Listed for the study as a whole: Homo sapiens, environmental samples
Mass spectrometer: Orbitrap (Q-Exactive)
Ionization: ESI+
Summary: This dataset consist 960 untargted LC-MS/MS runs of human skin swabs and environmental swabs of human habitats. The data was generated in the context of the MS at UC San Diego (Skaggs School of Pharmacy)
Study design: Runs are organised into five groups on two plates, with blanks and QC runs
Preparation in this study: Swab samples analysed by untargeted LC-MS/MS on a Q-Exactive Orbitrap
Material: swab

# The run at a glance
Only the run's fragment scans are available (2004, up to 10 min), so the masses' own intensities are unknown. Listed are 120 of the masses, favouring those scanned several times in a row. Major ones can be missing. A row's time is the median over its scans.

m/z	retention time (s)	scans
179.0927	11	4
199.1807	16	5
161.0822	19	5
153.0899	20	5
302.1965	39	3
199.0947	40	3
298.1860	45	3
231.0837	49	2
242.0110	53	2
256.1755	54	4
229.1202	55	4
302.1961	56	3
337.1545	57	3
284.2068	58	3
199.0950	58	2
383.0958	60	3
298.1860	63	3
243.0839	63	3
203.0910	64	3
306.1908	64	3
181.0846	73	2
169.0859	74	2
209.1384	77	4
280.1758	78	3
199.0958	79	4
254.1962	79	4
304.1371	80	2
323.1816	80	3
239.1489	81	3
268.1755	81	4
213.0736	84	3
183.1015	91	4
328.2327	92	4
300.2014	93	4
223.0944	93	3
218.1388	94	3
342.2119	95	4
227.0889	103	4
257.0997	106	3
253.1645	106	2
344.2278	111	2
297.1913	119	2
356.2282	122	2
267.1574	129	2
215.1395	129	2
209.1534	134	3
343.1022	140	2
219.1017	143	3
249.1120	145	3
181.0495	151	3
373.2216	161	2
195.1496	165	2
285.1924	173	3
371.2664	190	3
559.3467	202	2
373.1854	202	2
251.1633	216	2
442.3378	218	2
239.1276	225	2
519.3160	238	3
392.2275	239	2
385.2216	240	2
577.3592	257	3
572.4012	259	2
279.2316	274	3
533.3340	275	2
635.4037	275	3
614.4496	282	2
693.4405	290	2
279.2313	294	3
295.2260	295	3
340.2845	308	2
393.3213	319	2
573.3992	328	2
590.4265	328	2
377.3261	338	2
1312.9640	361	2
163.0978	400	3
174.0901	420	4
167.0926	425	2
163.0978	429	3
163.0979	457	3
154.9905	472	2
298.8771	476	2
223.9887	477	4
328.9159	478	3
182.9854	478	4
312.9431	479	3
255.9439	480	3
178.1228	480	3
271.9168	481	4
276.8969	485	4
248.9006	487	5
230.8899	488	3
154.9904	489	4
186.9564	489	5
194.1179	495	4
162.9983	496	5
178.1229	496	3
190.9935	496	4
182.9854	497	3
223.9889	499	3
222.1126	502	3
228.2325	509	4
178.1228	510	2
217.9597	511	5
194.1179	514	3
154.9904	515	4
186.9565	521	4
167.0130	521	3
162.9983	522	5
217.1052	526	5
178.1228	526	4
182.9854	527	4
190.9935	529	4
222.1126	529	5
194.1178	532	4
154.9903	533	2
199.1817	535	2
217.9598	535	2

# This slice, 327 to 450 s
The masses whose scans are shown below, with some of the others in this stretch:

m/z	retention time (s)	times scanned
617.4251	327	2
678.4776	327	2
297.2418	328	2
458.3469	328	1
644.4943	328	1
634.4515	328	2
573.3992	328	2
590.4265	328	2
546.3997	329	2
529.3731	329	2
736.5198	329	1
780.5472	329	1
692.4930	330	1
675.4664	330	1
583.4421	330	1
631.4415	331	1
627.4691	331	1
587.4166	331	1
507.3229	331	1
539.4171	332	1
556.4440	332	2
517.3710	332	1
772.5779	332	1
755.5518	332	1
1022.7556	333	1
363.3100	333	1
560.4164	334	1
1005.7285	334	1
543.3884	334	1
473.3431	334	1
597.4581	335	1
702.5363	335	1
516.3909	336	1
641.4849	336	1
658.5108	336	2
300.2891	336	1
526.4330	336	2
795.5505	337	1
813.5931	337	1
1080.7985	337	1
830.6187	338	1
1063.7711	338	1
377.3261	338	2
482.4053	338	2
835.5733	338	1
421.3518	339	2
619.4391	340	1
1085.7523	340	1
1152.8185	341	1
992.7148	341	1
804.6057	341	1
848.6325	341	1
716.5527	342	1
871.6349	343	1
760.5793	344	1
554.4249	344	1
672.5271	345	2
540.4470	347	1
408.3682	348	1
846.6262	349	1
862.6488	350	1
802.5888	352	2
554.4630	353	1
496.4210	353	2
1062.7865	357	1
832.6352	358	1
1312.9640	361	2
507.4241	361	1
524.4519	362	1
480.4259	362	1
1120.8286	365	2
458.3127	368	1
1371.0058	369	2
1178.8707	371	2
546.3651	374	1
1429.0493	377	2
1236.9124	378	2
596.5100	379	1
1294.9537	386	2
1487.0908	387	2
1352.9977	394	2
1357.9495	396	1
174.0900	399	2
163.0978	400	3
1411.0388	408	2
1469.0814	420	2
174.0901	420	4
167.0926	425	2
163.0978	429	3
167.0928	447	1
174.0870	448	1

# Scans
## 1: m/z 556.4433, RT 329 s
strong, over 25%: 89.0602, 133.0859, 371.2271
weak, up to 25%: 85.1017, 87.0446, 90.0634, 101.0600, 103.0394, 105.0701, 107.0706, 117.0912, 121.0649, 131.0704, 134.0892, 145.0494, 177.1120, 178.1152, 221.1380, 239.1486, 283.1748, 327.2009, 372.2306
Likely Octaethylene glycol monododecyl ether, CCCCCCCCCCCCOCCOCCOCCOCCOCCOCCOCCOCCO or a close isomer (C28H58O9, [M+NH4]+). Estimated probability 0.73. Likely class: Organooxygen compounds.
Peak assignments: 371.2271 C16H35O9+; 117.0912 C6H13O2+; 89.0602 C4H9O2+; 87.0446 C4H7O2+

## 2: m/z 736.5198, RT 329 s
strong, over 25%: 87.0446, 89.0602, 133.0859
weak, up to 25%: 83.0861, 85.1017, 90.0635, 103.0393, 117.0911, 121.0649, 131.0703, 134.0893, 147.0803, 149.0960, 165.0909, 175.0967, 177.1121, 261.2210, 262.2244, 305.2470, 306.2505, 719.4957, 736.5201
Likely formula C38H70O12 ([M+NH4]+, ion C38H74NO12+). Estimated probability 0.80. Likely class: Phenol ethers.
Peak assignments: 736.5201 C38H74NO12+ precursor; 719.4957 C38H71O12+ (NH3 lost); 305.2470 C20H33O2+; 261.2210 C18H29O+; 175.0967 C8H15O4+; 165.0909 C10H13O2+; 149.0960 C10H13O+; 147.0803 C10H11O+; 131.0703 C6H11O3+; 121.0649 C8H9O+; 117.0911 C6H13O2+; 103.0393 C4H7O3+; 89.0602 C4H9O2+; 87.0446 C4H7O2+; 85.1017 C6H13+; 83.0861 C6H11+
Structure candidates for C38H70O12 [M+NH4]+, most likely first: 0.12 CCCCCCCCCCc1ccc(OCCOCCOCCOCCOCCOCCOCCOCCOCCOCCOCCO)cc1 (in silico); 0.88 none of these

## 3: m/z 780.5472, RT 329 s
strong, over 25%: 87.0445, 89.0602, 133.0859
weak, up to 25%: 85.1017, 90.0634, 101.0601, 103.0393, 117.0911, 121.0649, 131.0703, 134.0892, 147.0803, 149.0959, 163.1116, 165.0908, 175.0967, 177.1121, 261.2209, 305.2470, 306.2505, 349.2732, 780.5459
Likely formula C40H74O13 ([M+NH4]+, ion C40H78NO13+). Estimated probability 0.91.
Peak assignments: 780.5459 C40H78NO13+ precursor; 349.2732 C22H37O3+; 305.2470 C20H33O2+; 261.2209 C18H29O+; 175.0967 C8H15O4+; 165.0908 C10H13O2+; 163.1116 C11H15O+; 149.0959 C10H13O+; 147.0803 C10H11O+; 131.0703 C6H11O3+; 121.0649 C8H9O+; 117.0911 C6H13O2+; 101.0601 C5H9O2+; 89.0602 C4H9O2+; 87.0445 C4H7O2+; 85.1017 C6H13+
Structure candidates for C40H74O13 [M+NH4]+, most likely first: 0.13 CCCCCCCCCCc1ccc(OCCOCCOCCOCCOCCOCCOCCOCCOCCOCCOCCOCCO)cc1 (in silico); 0.87 none of these

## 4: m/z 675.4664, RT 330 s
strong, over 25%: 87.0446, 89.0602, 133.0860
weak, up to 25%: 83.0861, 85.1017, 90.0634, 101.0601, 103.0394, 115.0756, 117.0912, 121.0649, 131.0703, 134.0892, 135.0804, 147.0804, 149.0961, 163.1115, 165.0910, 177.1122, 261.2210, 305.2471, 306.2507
Composition C36H67O11+; not identified further. Estimated probability 0.99.
Peak assignments: 305.2471 C20H33O2+; 261.2210 C18H29O+; 165.0910 C10H13O2+; 163.1115 C11H15O+; 149.0961 C10H13O+; 147.0804 C10H11O+; 135.0804 C9H11O+; 131.0703 C6H11O3+; 121.0649 C8H9O+; 117.0912 C6H13O2+; 115.0756 C6H11O2+; 103.0394 C4H7O3+; 101.0601 C5H9O2+; 89.0602 C4H9O2+; 87.0446 C4H7O2+; 85.1017 C6H13+; 83.0861 C6H11+

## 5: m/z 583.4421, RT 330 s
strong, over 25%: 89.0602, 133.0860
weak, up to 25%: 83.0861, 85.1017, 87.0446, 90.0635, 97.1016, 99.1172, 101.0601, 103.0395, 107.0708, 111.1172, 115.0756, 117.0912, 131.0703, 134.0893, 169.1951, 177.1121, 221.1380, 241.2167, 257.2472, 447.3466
Likely Polidocanol, CCCCCCCCCCCCOCCOCCOCCOCCOCCOCCOCCOCCOCCO or a close isomer (C30H62O10, [M+H]+). Estimated probability 0.83. Likely class: Organooxygen compounds.
Peak assignments: 117.0912 C6H13O2+; 89.0602 C4H9O2+; 87.0446 C4H7O2+; 85.1017 C6H13+

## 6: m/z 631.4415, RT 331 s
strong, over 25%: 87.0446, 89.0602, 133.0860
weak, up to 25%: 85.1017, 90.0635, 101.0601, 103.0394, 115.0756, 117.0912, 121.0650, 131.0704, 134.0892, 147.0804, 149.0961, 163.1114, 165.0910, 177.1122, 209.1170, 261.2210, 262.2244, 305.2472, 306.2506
Best ion formula, uncertain: C32H64NaO10+. This ion alone may not settle the call. Estimated probability 0.60.
Peak assignments: 209.1170 C12H17O3+; 165.0910 C10H13O2+; 163.1114 C11H15O+; 149.0961 C10H13O+; 147.0804 C10H11O+; 131.0704 C6H11O3+; 121.0650 C8H9O+; 117.0912 C6H13O2+; 115.0756 C6H11O2+; 103.0394 C4H7O3+; 101.0601 C5H9O2+; 89.0602 C4H9O2+; 87.0446 C4H7O2+; 85.1017 C6H13+

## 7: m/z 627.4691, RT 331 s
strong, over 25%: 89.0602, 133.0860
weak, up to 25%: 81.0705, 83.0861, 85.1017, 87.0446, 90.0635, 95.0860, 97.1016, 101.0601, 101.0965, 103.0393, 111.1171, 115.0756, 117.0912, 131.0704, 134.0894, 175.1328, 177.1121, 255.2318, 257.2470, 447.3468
[M+H]+ of C32H66O11; a weak lead is CCCCCCCCCCCCOCCOCCOCCOCCOCCOCCOCCOCCOCCOCCO or something close to it. Estimated probability 0.55.
Peak assignments: 175.1328 C9H19O3+; 131.0704 C6H11O3+; 117.0912 C6H13O2+; 115.0756 C6H11O2+; 103.0393 C4H7O3+; 101.0601 C5H9O2+; 97.1016 C7H13+; 89.0602 C4H9O2+; 87.0446 C4H7O2+; 85.1017 C6H13+; 83.0861 C6H11+

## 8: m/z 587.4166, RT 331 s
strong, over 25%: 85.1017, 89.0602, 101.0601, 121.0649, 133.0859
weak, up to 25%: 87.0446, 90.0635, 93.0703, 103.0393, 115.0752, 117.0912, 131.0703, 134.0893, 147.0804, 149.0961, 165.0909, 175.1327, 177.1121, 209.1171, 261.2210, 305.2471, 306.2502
Composition C32H59O9+; not identified further. Estimated probability 0.96.
Peak assignments: 305.2471 C20H33O2+; 261.2210 C18H29O+; 209.1171 C12H17O3+; 175.1327 C9H19O3+; 165.0909 C10H13O2+; 149.0961 C10H13O+; 147.0804 C10H11O+; 131.0703 C6H11O3+; 121.0649 C8H9O+; 117.0912 C6H13O2+; 115.0752 C6H11O2+; 103.0393 C4H7O3+; 101.0601 C5H9O2+; 93.0703 C7H9+; 87.0446 C4H7O2+; 85.1017 C6H13+

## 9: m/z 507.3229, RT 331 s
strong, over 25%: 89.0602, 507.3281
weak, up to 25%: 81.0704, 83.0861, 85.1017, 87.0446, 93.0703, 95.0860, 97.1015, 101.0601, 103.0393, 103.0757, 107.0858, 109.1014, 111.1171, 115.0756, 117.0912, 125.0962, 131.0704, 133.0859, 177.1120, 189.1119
Small ions: 111.1171 C8H15+, 109.1014 C8H13+, 107.0858 C8H11+, 103.0393 C4H7O3+, 101.0601 C5H9O2+, 97.1015 C7H13+, 95.0860 C7H11+, 93.0703 C7H9+, 89.0602 C4H9O2+, 87.0446 C4H7O2+, 85.1017 C6H13+, 83.0861 C6H11+, 81.0704 C6H9+. Often a marker: 89.0602 (polyethylene glycol unit); isomers are possible.

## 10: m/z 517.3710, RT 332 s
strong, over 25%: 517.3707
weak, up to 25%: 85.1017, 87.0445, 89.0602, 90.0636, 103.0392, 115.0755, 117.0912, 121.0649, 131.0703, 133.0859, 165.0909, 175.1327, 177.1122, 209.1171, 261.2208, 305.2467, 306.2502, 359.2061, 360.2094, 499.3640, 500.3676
Likely formula C26H54O8 ([M+Na]+, ion C26H54NaO8+). Estimated probability 0.92. Likely class: Organooxygen compounds. This ion alone may not settle the call.
Peak assignments: 517.3707 C26H54NaO8+ precursor; 499.3640 C26H52NaO7+ (H2O lost); 359.2061 C16H32NaO7+; 209.1171 C12H17O3+; 175.1327 C9H19O3+; 165.0909 C10H13O2+; 131.0703 C6H11O3+; 121.0649 C8H9O+; 117.0912 C6H13O2+; 115.0755 C6H11O2+; 103.0392 C4H7O3+; 89.0602 C4H9O2+; 87.0445 C4H7O2+; 85.1017 C6H13+

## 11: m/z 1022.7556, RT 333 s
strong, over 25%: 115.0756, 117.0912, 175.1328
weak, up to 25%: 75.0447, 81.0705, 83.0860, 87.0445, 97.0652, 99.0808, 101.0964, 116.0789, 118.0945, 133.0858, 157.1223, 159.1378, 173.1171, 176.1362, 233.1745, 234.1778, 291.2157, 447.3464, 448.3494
[M+NH4]+ of C51H104O18; best candidate, uncertain: CC(O)COC(C)COC(C)COC(C)COC(C)COC(C)COC(C)COC(C)COC(C)COC(C)COC(C)COC(C)COC(C)COC(C)COC(C)COC(C)COC(C)CO. Estimated probability 0.61.
Peak assignments: 447.3464 C28H47O4+; 233.1745 C12H25O4+; 175.1328 C9H19O3+; 157.1223 C9H17O2+; 117.0912 C6H13O2+; 115.0756 C6H11O2+; 101.0964 C6H13O+; 99.0808 C6H11O+; 97.0652 C6H9O+; 87.0445 C4H7O2+
Structure candidates for C51H104O18 [M+NH4]+, most likely first: 0.61 CC(O)COC(C)COC(C)COC(C)COC(C)COC(C)COC(C)COC(C)COC(C)COC(C)COC(C)COC(C)COC(C)COC(C)COC(C)COC(C)COC(C)CO; 0.39 none of these

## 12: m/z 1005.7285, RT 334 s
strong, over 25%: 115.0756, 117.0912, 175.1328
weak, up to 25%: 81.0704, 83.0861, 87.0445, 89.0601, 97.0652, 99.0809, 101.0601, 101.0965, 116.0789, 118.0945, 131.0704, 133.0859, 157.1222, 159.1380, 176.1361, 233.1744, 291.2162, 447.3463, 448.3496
Appears at about the same time as scan 11, and the two masses fit one molecule, C51H104O18, as [M+NH4]+ there and [M+H]+ here. So this ion is probably C51H105O18+.
Peak assignments: 447.3463 C28H47O4+; 233.1744 C12H25O4+; 175.1328 C9H19O3+; 157.1222 C9H17O2+; 117.0912 C6H13O2+; 115.0756 C6H11O2+; 101.0965 C6H13O+; 101.0601 C5H9O2+; 99.0809 C6H11O+; 97.0652 C6H9O+; 87.0445 C4H7O2+

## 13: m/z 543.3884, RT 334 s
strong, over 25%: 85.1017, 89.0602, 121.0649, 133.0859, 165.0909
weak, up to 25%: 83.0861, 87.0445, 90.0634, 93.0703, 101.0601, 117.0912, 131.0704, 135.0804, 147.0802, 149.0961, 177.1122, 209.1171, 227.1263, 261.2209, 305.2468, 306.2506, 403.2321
Likely formula C30H54O8 ([M+H]+, ion C30H55O8+). Estimated probability 0.97.
Peak assignments: 403.2321 C20H35O8+; 305.2468 C20H33O2+; 261.2209 C18H29O+; 209.1171 C12H17O3+; 165.0909 C10H13O2+; 149.0961 C10H13O+; 147.0802 C10H11O+; 135.0804 C9H11O+; 131.0704 C6H11O3+; 121.0649 C8H9O+; 117.0912 C6H13O2+; 101.0601 C5H9O2+; 93.0703 C7H9+; 87.0445 C4H7O2+; 85.1017 C6H13+; 83.0861 C6H11+
Structure candidates for C30H54O8 [M+H]+, most likely first: 0.14 CCCCCCCCCCc1ccc(OCCOCCOCCOCCOCCOCCOCCO)cc1 (in silico); 0.86 none of these

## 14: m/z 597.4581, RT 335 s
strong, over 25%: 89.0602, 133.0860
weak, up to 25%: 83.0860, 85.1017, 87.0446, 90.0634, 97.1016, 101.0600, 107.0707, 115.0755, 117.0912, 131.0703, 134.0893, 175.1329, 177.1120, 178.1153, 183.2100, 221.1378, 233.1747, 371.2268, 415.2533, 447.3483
Likely formula C31H64O10 ([M+H]+, ion C31H65O10+). Estimated probability 0.90.
Peak assignments: 131.0703 C6H11O3+; 117.0912 C6H13O2+; 101.0600 C5H9O2+; 89.0602 C4H9O2+; 87.0446 C4H7O2+; 85.1017 C6H13+
Structure candidates for C31H64O10 [M+H]+, most likely first: 0.15 CCCCCCCCCCCCCOCCOCCOCCOCCOCCOCCOCCOCCOCCO; 0.85 none of these

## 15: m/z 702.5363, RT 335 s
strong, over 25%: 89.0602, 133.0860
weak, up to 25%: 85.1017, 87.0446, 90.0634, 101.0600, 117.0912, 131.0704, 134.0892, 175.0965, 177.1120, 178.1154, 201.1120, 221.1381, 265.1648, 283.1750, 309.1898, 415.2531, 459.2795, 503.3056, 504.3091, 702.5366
Best ion formula, uncertain: C35H76NO12+. Estimated probability 0.58.
Peak assignments: 702.5366 C35H76NO12+ precursor; 503.3056 C22H47O12+; 221.1381 C10H21O5+; 131.0704 C6H11O3+; 117.0912 C6H13O2+; 89.0602 C4H9O2+; 87.0446 C4H7O2+
Structure candidates for C35H72O12 [M+NH4]+, most likely first: 0.41 CCCCCCCCCCCCCOCCOCCOCCOCCOCCOCCOCCOCCOCCOCCOCCO; 0.59 none of these

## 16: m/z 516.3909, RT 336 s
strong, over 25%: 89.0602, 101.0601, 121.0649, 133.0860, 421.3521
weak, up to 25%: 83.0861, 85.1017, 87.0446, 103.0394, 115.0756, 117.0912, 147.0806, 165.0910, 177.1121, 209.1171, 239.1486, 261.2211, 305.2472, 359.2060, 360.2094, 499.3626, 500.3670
[M+NH4]+ of C28H50O7; a weak lead is CCCCCCCCCCc1ccc(OCCOCCOCCOCCOCCOCCO)cc1 or something close to it. Estimated probability 0.52.
Peak assignments: 499.3626 C28H51O7+ (NH3 lost); 421.3521 C23H49O6+ (C5H5NO lost); 359.2060 C18H31O7+; 261.2211 C18H29O+; 239.1486 C10H23O6+; 209.1171 C12H17O3+; 165.0910 C10H13O2+; 147.0806 C10H11O+; 121.0649 C8H9O+; 117.0912 C6H13O2+; 115.0756 C6H11O2+; 103.0394 C4H7O3+; 101.0601 C5H9O2+; 87.0446 C4H7O2+; 85.1017 C6H13+; 83.0861 C6H11+
Structure candidates for C28H50O7 [M+NH4]+, most likely first: 0.30 CCCCCCCCCCc1ccc(OCCOCCOCCOCCOCCOCCO)cc1; 0.03 CCCCCCCC(C)(C)c1ccc(OCCOCCOCCOCCOCCOCCO)cc1 (in silico); 0.67 none of these

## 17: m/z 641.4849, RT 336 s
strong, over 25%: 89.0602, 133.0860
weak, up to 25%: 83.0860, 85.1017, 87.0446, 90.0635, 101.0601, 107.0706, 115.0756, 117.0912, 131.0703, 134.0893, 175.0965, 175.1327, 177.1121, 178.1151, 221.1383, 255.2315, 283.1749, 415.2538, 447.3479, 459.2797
[M+H]+ of C33H68O11; a weak lead is C13-Alcohol-10-ethoxylate, CCCCCCCCCCCCCOCCOCCOCCOCCOCCOCCOCCOCCOCCOCCO or something close to it. Estimated probability 0.51. Likely class: Organooxygen compounds.
Peak assignments: 255.2315 C16H31O2+; 117.0912 C6H13O2+; 89.0602 C4H9O2+; 87.0446 C4H7O2+; 85.1017 C6H13+
Structure candidates for C33H68O11 [M+H]+, most likely first: 0.34 C13-Alcohol-10-ethoxylate, CCCCCCCCCCCCCOCCOCCOCCOCCOCCOCCOCCOCCOCCOCCO; 0.03 CC(C)CCCCCCCCCCOCCOCCOCCOCCOCCOCCOCCOCCOCCOCCO; 0.63 none of these

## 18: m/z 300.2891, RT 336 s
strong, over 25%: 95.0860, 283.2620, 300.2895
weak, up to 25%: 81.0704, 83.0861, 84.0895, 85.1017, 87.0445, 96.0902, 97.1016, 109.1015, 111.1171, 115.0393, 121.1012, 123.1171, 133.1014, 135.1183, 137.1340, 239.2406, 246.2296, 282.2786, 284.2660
Composition C18H38NO2+; not identified further. Estimated probability 1.00. Likely class: Organonitrogen compounds.
Peak assignments: 300.2895 C18H38NO2+ precursor; 282.2786 C18H36NO+ (H2O lost); 123.1171 C9H15+; 121.1012 C9H13+; 111.1171 C8H15+; 109.1015 C8H13+; 97.1016 C7H13+; 95.0860 C7H11+; 87.0445 C4H7O2+; 85.1017 C6H13+; 83.0861 C6H11+; 81.0704 C6H9+

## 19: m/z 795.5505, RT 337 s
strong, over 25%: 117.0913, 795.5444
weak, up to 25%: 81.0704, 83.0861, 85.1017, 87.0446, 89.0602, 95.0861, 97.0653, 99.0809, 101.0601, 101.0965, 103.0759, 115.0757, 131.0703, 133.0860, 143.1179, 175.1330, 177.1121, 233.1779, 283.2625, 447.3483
Small ions: 103.0759 C5H11O2+, 101.0965 C6H13O+, 101.0601 C5H9O2+, 99.0809 C6H11O+, 97.0653 C6H9O+, 95.0861 C7H11+, 89.0602 C4H9O2+, 87.0446 C4H7O2+, 85.1017 C6H13+, 83.0861 C6H11+, 81.0704 C6H9+. Often a marker: 89.0602 (polyethylene glycol unit); isomers are possible.

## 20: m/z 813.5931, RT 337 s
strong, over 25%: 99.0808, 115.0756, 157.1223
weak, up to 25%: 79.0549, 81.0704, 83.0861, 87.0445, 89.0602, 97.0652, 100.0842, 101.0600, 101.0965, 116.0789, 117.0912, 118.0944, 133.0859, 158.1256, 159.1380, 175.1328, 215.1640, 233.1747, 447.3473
Best ion formula, uncertain: C42H85O14+. A better scan would help confirm this. Estimated probability 0.76.
Peak assignments: 215.1640 C12H23O3+; 175.1328 C9H19O3+; 157.1223 C9H17O2+; 117.0912 C6H13O2+; 115.0756 C6H11O2+; 101.0965 C6H13O+; 99.0808 C6H11O+; 97.0652 C6H9O+; 87.0445 C4H7O2+; 81.0704 C6H9+

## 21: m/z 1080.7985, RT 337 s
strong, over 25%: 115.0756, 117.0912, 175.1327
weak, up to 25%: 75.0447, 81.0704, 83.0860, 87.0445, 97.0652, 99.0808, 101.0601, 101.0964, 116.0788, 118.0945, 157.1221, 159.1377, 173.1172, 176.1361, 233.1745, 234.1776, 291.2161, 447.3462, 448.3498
[M+NH4]+ of C54H110O19; best candidate, uncertain: CC(O)COC(C)COC(C)COC(C)COC(C)COC(C)COC(C)COC(C)COC(C)COC(C)COC(C)COC(C)COC(C)COC(C)COC(C)COC(C)COC(C)COC(C)CO. Estimated probability 0.64.
Peak assignments: 233.1745 C12H25O4+; 175.1327 C9H19O3+; 157.1221 C9H17O2+; 117.0912 C6H13O2+; 115.0756 C6H11O2+; 101.0964 C6H13O+; 99.0808 C6H11O+; 97.0652 C6H9O+; 87.0445 C4H7O2+
Structure candidates for C54H110O19 [M+NH4]+, most likely first: 0.64 CC(O)COC(C)COC(C)COC(C)COC(C)COC(C)COC(C)COC(C)COC(C)COC(C)COC(C)COC(C)COC(C)COC(C)COC(C)COC(C)COC(C)COC(C)CO; 0.36 none of these

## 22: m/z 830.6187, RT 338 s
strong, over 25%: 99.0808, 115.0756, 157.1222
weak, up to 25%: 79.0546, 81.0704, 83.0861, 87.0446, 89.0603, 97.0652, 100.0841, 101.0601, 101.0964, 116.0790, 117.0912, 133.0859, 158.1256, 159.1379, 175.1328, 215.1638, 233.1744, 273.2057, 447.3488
Best ion formula, uncertain: C42H88NO14+. Estimated probability 0.63.
Peak assignments: 215.1638 C12H23O3+; 175.1328 C9H19O3+; 157.1222 C9H17O2+; 117.0912 C6H13O2+; 115.0756 C6H11O2+; 101.0964 C6H13O+; 99.0808 C6H11O+; 97.0652 C6H9O+; 87.0446 C4H7O2+; 81.0704 C6H9+
Structure candidates for C42H84O14 [M+NH4]+, most likely first: 0.15 C=CCOCC(C)OCC(C)OCC(C)OCC(C)OCC(C)OCC(C)OCC(C)OCC(C)OCC(C)OCC(C)OCC(C)OCC(C)OCC(C)O (in silico); 0.85 none of these

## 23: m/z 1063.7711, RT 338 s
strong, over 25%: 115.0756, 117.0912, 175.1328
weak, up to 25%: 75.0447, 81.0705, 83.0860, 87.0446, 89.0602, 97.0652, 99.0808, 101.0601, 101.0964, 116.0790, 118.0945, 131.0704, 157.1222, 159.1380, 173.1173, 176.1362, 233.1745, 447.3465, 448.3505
Comes out with scan 21, and the two masses fit one molecule, C54H110O19, as [M+NH4]+ there and [M+H]+ here. [M+H]+ of C54H110O19; best candidate, uncertain: CC(O)COC(C)COC(C)COC(C)COC(C)COC(C)COC(C)COC(C)COC(C)COC(C)COC(C)COC(C)COC(C)COC(C)COC(C)COC(C)COC(C)COC(C)CO. Estimated probability 0.52. Likely class: Organooxygen compounds.
Peak assignments: 447.3465 C28H47O4+; 233.1745 C12H25O4+; 175.1328 C9H19O3+; 157.1222 C9H17O2+; 117.0912 C6H13O2+; 115.0756 C6H11O2+; 101.0964 C6H13O+; 101.0601 C5H9O2+; 99.0808 C6H11O+; 97.0652 C6H9O+; 87.0446 C4H7O2+
Structure candidates for C54H110O19 [M+H]+, most likely first: 0.52 CC(O)COC(C)COC(C)COC(C)COC(C)COC(C)COC(C)COC(C)COC(C)COC(C)COC(C)COC(C)COC(C)COC(C)COC(C)COC(C)COC(C)COC(C)CO; 0.48 none of these

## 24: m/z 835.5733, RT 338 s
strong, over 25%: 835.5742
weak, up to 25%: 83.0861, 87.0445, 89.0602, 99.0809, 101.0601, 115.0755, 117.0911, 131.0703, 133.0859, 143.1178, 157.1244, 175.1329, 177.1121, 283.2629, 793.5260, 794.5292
Best ion formula, uncertain: C42H84NaO14+. This ion alone may not settle the call. Estimated probability 0.71.
Peak assignments: 835.5742 C42H84NaO14+ precursor; 793.5260 C39H78NaO14+ (C3H6 lost); 283.2629 C18H35O2+; 175.1329 C9H19O3+; 131.0703 C6H11O3+; 117.0911 C6H13O2+; 115.0755 C6H11O2+; 101.0601 C5H9O2+; 99.0809 C6H11O+; 89.0602 C4H9O2+; 87.0445 C4H7O2+; 83.0861 C6H11+

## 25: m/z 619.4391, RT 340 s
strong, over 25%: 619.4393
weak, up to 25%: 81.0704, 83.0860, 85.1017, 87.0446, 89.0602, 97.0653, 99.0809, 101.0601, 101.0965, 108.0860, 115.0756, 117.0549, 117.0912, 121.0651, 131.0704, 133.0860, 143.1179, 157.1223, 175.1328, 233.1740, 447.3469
Appears at about the same time as scan 14, and the two masses fit one molecule, C31H64O10, as [M+H]+ there and [M+Na]+ here. The ion is then C31H64NaO10+.
Peak assignments: 619.4393 C31H64NaO10+ precursor; 447.3469 C28H47O4+; 233.1740 C12H25O4+; 175.1328 C9H19O3+; 157.1223 C9H17O2+; 131.0704 C6H11O3+; 121.0651 C8H9O+; 117.0912 C6H13O2+; 117.0549 C5H9O3+; 115.0756 C6H11O2+; 101.0965 C6H13O+; 101.0601 C5H9O2+; 99.0809 C6H11O+; 97.0653 C6H9O+; 89.0602 C4H9O2+; 87.0446 C4H7O2+; 85.1017 C6H13+; 83.0860 C6H11+; 81.0704 C6H9+

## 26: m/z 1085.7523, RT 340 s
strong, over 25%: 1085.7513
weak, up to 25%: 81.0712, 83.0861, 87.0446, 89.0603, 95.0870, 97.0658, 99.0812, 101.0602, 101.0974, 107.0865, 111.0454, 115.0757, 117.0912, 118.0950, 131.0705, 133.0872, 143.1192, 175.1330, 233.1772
Appears at about the same time as scan 21, and the two masses fit one molecule, C54H110O19, as [M+NH4]+ there and [M+Na]+ here. The ion is then C54H110NaO19+.
Peak assignments: 1085.7513 C54H110NaO19+ precursor; 175.1330 C9H19O3+; 131.0705 C6H11O3+; 117.0912 C6H13O2+; 115.0757 C6H11O2+; 107.0865 C8H11+; 101.0974 C6H13O+; 101.0602 C5H9O2+; 99.0812 C6H11O+; 97.0658 C6H9O+; 89.0603 C4H9O2+; 87.0446 C4H7O2+; 83.0861 C6H11+
Structure candidates for C54H110O19 [M+Na]+, most likely first: 0.23 CC(O)COC(C)COC(C)COC(C)COC(C)COC(C)COC(C)COC(C)COC(C)COC(C)COC(C)COC(C)COC(C)COC(C)COC(C)COC(C)COC(C)COC(C)CO; 0.77 none of these

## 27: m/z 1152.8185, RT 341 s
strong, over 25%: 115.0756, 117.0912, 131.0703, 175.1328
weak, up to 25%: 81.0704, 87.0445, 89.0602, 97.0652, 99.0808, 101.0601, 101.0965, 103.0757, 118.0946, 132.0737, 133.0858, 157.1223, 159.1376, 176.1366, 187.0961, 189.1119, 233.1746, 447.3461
Small ions: 101.0965 C6H13O+, 99.0808 C6H11O+, 97.0652 C6H9O+, 87.0445 C4H7O2+.

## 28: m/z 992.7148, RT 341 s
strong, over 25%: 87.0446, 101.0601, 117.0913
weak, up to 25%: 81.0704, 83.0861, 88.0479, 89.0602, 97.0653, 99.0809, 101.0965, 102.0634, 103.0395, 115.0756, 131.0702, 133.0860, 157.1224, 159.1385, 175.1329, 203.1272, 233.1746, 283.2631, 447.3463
Small ions: 101.0965 C6H13O+, 101.0601 C5H9O2+, 99.0809 C6H11O+, 97.0653 C6H9O+, 89.0602 C4H9O2+, 87.0446 C4H7O2+.

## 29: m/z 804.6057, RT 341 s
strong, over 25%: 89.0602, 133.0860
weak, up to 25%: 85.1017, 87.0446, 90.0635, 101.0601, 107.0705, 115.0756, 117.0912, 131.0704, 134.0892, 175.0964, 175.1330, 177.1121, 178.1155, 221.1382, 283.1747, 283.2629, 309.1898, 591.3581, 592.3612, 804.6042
Best ion formula, uncertain: C40H86NO14+. Estimated probability 0.50. Likely class: Organooxygen compounds.
Peak assignments: 804.6042 C40H86NO14+ precursor; 591.3581 C26H55O14+; 221.1382 C10H21O5+; 131.0704 C6H11O3+; 117.0912 C6H13O2+; 89.0602 C4H9O2+; 87.0446 C4H7O2+
Structure candidates for C40H82O14 [M+NH4]+, most likely first: 0.42 CCCCCCCCCCCCCCOCCOCCOCCOCCOCCOCCOCCOCCOCCOCCOCCOCCOCCO; 0.58 none of these

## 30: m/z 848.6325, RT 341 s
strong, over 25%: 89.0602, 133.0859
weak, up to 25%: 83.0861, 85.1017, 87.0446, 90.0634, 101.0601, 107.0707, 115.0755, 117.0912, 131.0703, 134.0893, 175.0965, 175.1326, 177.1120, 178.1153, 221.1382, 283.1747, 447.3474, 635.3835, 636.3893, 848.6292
Likely formula C42H86O15 ([M+NH4]+, ion C42H90NO15+). Estimated probability 0.78. Likely class: Organooxygen compounds.
Peak assignments: 848.6292 C42H90NO15+ precursor; 131.0703 C6H11O3+; 117.0912 C6H13O2+; 89.0602 C4H9O2+; 87.0446 C4H7O2+; 85.1017 C6H13+
Structure candidates for C42H86O15 [M+NH4]+, most likely first: 0.47 CCCCCCCCCCCCCCOCCOCCOCCOCCOCCOCCOCCOCCOCCOCCOCCOCCOCCOCCO; 0.53 none of these

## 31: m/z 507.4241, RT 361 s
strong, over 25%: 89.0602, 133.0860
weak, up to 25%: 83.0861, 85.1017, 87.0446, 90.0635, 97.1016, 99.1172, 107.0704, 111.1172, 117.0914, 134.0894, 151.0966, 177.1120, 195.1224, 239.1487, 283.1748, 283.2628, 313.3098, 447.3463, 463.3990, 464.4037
Likely formula C28H58O7 ([M+H]+, ion C28H59O7+). Estimated probability 0.98.
Peak assignments: 463.3990 C26H55O6+ (C2H4O lost); 239.1487 C10H23O6+; 97.1016 C7H13+; 87.0446 C4H7O2+; 85.1017 C6H13+; 83.0861 C6H11+
Structure candidates for C28H58O7 [M+H]+, most likely first: 0.44 CCCCCCCCCCCCCCCCOCCOCCOCCOCCOCCOCCO; 0.56 none of these

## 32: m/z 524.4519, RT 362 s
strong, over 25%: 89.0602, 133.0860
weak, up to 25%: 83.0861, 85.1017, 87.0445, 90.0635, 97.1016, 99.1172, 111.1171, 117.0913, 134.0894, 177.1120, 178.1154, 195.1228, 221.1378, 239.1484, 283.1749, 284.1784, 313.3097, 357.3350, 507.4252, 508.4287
Appears at about the same time as scan 31, and together they fit one molecule, C28H58O7, as [M+H]+ there and [M+NH4]+ here. [M+NH4]+ of C28H58O7; a weak lead is CCCCCCCCCCCCCCCCOCCOCCOCCOCCOCCOCCO or something close to it. Estimated probability 0.57. Likely class: Organooxygen compounds.
Peak assignments: 507.4252 C28H59O7+ (NH3 lost); 283.1749 C12H27O7+; 117.0913 C6H13O2+; 97.1016 C7H13+; 85.1017 C6H13+; 83.0861 C6H11+

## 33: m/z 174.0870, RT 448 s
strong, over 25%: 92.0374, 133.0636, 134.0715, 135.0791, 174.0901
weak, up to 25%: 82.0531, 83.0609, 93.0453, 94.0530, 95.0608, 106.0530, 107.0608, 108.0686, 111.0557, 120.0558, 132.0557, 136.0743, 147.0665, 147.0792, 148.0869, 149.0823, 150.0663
Small ions: 111.0557 C5H7N2O+, 107.0608 C6H7N2+, 95.0608 C5H7N2+, 83.0609 C4H7N2+.

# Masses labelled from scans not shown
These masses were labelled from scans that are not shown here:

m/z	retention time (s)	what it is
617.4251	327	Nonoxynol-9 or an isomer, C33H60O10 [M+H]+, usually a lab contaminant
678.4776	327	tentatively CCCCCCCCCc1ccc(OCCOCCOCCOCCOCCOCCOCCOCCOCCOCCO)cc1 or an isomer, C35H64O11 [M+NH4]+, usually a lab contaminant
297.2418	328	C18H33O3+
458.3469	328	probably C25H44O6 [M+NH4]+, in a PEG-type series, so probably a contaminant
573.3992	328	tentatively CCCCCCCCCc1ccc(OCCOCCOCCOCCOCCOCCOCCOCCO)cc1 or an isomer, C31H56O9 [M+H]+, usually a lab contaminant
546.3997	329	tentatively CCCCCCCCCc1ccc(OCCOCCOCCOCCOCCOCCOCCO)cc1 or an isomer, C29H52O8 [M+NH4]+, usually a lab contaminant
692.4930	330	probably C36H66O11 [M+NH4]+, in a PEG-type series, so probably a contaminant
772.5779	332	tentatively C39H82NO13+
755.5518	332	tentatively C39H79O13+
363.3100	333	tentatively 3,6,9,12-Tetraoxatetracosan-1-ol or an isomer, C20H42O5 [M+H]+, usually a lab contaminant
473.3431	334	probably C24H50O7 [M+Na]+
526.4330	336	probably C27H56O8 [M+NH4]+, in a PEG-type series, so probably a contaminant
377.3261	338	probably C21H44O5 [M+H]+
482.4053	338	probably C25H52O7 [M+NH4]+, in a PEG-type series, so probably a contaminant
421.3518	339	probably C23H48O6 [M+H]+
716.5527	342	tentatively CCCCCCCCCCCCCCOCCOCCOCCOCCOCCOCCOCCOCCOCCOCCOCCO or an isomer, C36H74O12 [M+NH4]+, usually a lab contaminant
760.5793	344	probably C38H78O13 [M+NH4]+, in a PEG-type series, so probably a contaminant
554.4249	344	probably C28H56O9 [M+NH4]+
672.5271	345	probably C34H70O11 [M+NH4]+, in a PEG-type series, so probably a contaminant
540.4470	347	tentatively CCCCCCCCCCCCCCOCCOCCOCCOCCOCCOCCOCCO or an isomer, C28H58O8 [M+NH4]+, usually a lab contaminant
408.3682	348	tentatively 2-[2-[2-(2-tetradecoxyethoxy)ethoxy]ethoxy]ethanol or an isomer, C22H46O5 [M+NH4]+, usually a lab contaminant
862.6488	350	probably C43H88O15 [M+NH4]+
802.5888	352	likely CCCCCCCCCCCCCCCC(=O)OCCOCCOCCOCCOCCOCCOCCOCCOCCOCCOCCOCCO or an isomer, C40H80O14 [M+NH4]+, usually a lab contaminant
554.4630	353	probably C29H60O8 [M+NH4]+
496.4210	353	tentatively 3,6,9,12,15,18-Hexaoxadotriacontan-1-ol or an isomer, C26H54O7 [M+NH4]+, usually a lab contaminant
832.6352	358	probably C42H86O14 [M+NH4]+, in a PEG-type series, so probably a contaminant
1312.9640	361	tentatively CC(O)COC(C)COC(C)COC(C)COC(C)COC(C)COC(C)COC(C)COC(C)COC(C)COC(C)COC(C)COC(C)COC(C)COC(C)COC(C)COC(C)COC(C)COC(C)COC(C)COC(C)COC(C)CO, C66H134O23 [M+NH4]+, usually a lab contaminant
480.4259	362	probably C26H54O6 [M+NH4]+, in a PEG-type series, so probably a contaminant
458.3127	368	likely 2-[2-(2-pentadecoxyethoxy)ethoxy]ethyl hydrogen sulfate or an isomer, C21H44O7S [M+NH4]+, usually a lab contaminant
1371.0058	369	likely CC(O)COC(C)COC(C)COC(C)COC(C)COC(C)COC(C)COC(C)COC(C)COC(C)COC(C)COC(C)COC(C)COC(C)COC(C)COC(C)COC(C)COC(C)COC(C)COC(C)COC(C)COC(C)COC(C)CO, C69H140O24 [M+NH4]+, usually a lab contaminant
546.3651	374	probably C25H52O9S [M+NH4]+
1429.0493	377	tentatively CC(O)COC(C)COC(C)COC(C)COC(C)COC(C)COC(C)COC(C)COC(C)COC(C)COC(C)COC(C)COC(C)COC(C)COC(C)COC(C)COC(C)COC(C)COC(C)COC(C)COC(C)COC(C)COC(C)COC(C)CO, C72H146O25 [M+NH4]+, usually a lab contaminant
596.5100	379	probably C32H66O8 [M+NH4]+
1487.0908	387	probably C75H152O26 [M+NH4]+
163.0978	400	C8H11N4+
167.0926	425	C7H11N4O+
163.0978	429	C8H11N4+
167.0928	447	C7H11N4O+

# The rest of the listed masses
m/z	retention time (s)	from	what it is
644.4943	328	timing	probably [M+NH4]+ of the molecule that gives 627.4691 (tentatively CCCCCCCCCCCCOCCOCCOCCOCCOCCOCCOCCOCCOCCOCCO or an isomer), usually a lab contaminant
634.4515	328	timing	probably [M+NH4]+ of the molecule that gives 617.4251 (Nonoxynol-9 or an isomer), usually a lab contaminant
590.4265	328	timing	probably [M+NH4]+ of the molecule that gives 573.3992 (tentatively CCCCCCCCCc1ccc(OCCOCCOCCOCCOCCOCCOCCOCCO)cc1 or an isomer), usually a lab contaminant
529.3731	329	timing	probably [M+H]+ of the molecule that gives 546.3997 (tentatively CCCCCCCCCc1ccc(OCCOCCOCCOCCOCCOCCOCCO)cc1 or an isomer), usually a lab contaminant
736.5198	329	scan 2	probably C38H70O12 [M+NH4]+, in a PEG-type series, so probably a contaminant
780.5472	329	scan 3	probably C40H74O13 [M+NH4]+, in a PEG-type series, so probably a contaminant
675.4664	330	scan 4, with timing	probably [M+H]+ of the molecule that gives 692.4930 (C36H66O11), in a PEG-type series, so probably a contaminant
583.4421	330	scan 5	likely Polidocanol or an isomer, C30H62O10 [M+H]+, usually a lab contaminant
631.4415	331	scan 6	tentatively C32H64NaO10+, in a PEG-type series, so probably a contaminant
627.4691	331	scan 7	tentatively CCCCCCCCCCCCOCCOCCOCCOCCOCCOCCOCCOCCOCCOCCO or an isomer, C32H66O11 [M+H]+, usually a lab contaminant
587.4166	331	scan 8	C32H59O9+, in a PEG-type series, so probably a contaminant
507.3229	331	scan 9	no label
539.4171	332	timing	probably [M+H]+ of the molecule that gives 556.4440 (likely Octaethylene glycol monododecyl ether or an isomer), usually a lab contaminant
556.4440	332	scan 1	likely Octaethylene glycol monododecyl ether or an isomer, C28H58O9 [M+NH4]+, usually a lab contaminant
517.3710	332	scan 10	probably C26H54O8 [M+Na]+
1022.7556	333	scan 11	tentatively CC(O)COC(C)COC(C)COC(C)COC(C)COC(C)COC(C)COC(C)COC(C)COC(C)COC(C)COC(C)COC(C)COC(C)COC(C)COC(C)COC(C)CO, C51H104O18 [M+NH4]+, usually a lab contaminant
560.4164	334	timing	probably [M+NH4]+ of the molecule that gives 543.3884 (C30H54O8), in a PEG-type series, so probably a contaminant
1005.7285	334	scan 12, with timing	probably [M+H]+ of the molecule that gives 1022.7556 (C51H104O18), usually a lab contaminant
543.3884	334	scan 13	probably C30H54O8 [M+H]+, in a PEG-type series, so probably a contaminant
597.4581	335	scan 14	probably C31H64O10 [M+H]+
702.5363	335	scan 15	tentatively C35H76NO12+
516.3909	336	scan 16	tentatively CCCCCCCCCCc1ccc(OCCOCCOCCOCCOCCOCCO)cc1 or an isomer, C28H50O7 [M+NH4]+, usually a lab contaminant
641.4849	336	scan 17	tentatively C13-Alcohol-10-ethoxylate or an isomer, C33H68O11 [M+H]+, usually a lab contaminant
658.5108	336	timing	probably [M+NH4]+ of the molecule that gives 641.4849 (tentatively C13-Alcohol-10-ethoxylate or an isomer), usually a lab contaminant
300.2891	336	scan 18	C18H38NO2+
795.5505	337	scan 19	no label
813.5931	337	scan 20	tentatively C42H85O14+
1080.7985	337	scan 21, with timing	probably [M+NH4]+ of the molecule that gives 1063.7711 (C54H110O19), usually a lab contaminant
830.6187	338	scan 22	tentatively C42H88NO14+
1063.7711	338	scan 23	tentatively CC(O)COC(C)COC(C)COC(C)COC(C)COC(C)COC(C)COC(C)COC(C)COC(C)COC(C)COC(C)COC(C)COC(C)COC(C)COC(C)COC(C)COC(C)CO, C54H110O19 [M+H]+, usually a lab contaminant
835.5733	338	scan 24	tentatively C42H84NaO14+
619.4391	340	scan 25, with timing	probably [M+Na]+ of the molecule that gives 597.4581 (C31H64O10)
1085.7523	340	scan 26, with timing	probably [M+Na]+ of the molecule that gives 1063.7711 (C54H110O19), usually a lab contaminant
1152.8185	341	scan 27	no label
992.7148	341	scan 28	no label
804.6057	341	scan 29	tentatively C40H86NO14+, in a PEG-type series, so probably a contaminant
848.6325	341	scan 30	probably C42H86O15 [M+NH4]+, in a PEG-type series, so probably a contaminant
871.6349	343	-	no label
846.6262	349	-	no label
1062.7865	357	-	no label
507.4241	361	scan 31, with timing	probably [M+H]+ of the molecule that gives 524.4519 (tentatively CCCCCCCCCCCCCCCCOCCOCCOCCOCCOCCOCCO or an isomer), usually a lab contaminant
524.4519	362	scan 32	tentatively CCCCCCCCCCCCCCCCOCCOCCOCCOCCOCCOCCO or an isomer, C28H58O7 [M+NH4]+, usually a lab contaminant
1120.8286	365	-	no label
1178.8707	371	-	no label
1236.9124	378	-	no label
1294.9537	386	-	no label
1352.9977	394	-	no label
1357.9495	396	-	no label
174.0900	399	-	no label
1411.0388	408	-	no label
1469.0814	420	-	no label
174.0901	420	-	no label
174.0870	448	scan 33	no label

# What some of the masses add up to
- At 327 s, 2 masses probably come from one molecule, Nonoxynol-9 or an isomer (C33H60O10), usually a lab contaminant: 617.4251 [M+H]+ and 634.4515 [M+NH4]+.
- At 328 s, 2 masses probably come from one molecule, tentatively CCCCCCCCCc1ccc(OCCOCCOCCOCCOCCOCCOCCOCCO)cc1 or an isomer (C31H56O9), usually a lab contaminant: 573.3992 [M+H]+ and 590.4265 [M+NH4]+.
- At 329 s, 2 masses probably come from one molecule, tentatively CCCCCCCCCc1ccc(OCCOCCOCCOCCOCCOCCOCCO)cc1 or an isomer (C29H52O8), usually a lab contaminant: 546.3997 [M+NH4]+ and 529.3731 [M+H]+.
- At 330 s, 2 masses probably come from one molecule, C36H66O11, in a PEG-type series, so probably a contaminant: 692.4930 [M+NH4]+ and 675.4664 [M+H]+.
- At 331 s, 2 masses probably come from one molecule, tentatively CCCCCCCCCCCCOCCOCCOCCOCCOCCOCCOCCOCCOCCOCCO or an isomer (C32H66O11), usually a lab contaminant: 627.4691 [M+H]+ and 644.4943 [M+NH4]+.
- At 332 s, 2 masses probably come from one molecule, likely Octaethylene glycol monododecyl ether or an isomer (C28H58O9), usually a lab contaminant: 556.4440 [M+NH4]+ and 539.4171 [M+H]+.
- At 333 s, 2 masses probably come from one molecule, tentatively CC(O)COC(C)COC(C)COC(C)COC(C)COC(C)COC(C)COC(C)COC(C)COC(C)COC(C)COC(C)COC(C)COC(C)COC(C)COC(C)COC(C)CO (C51H104O18), usually a lab contaminant: 1022.7556 [M+NH4]+ and 1005.7285 [M+H]+.
- At 334 s, 2 masses probably come from one molecule, C30H54O8, in a PEG-type series, so probably a contaminant: 543.3884 [M+H]+ and 560.4164 [M+NH4]+.
- At 335 s, 2 masses probably come from one molecule, C31H64O10: 597.4581 [M+H]+ and 619.4391 [M+Na]+.
- At 336 s, 2 masses probably come from one molecule, tentatively C13-Alcohol-10-ethoxylate or an isomer (C33H68O11), usually a lab contaminant: 641.4849 [M+H]+ and 658.5108 [M+NH4]+.
- At 338 s, 3 masses probably come from one molecule, tentatively CC(O)COC(C)COC(C)COC(C)COC(C)COC(C)COC(C)COC(C)COC(C)COC(C)COC(C)COC(C)COC(C)COC(C)COC(C)COC(C)COC(C)COC(C)CO (C54H110O19), usually a lab contaminant: 1063.7711 [M+H]+, 1085.7523 [M+Na]+ and 1080.7985 [M+NH4]+.
- At 362 s, 2 masses probably come from one molecule, tentatively CCCCCCCCCCCCCCCCOCCOCCOCCOCCOCCOCCO or an isomer (C28H58O7), usually a lab contaminant: 524.4519 [M+NH4]+ and 507.4241 [M+H]+.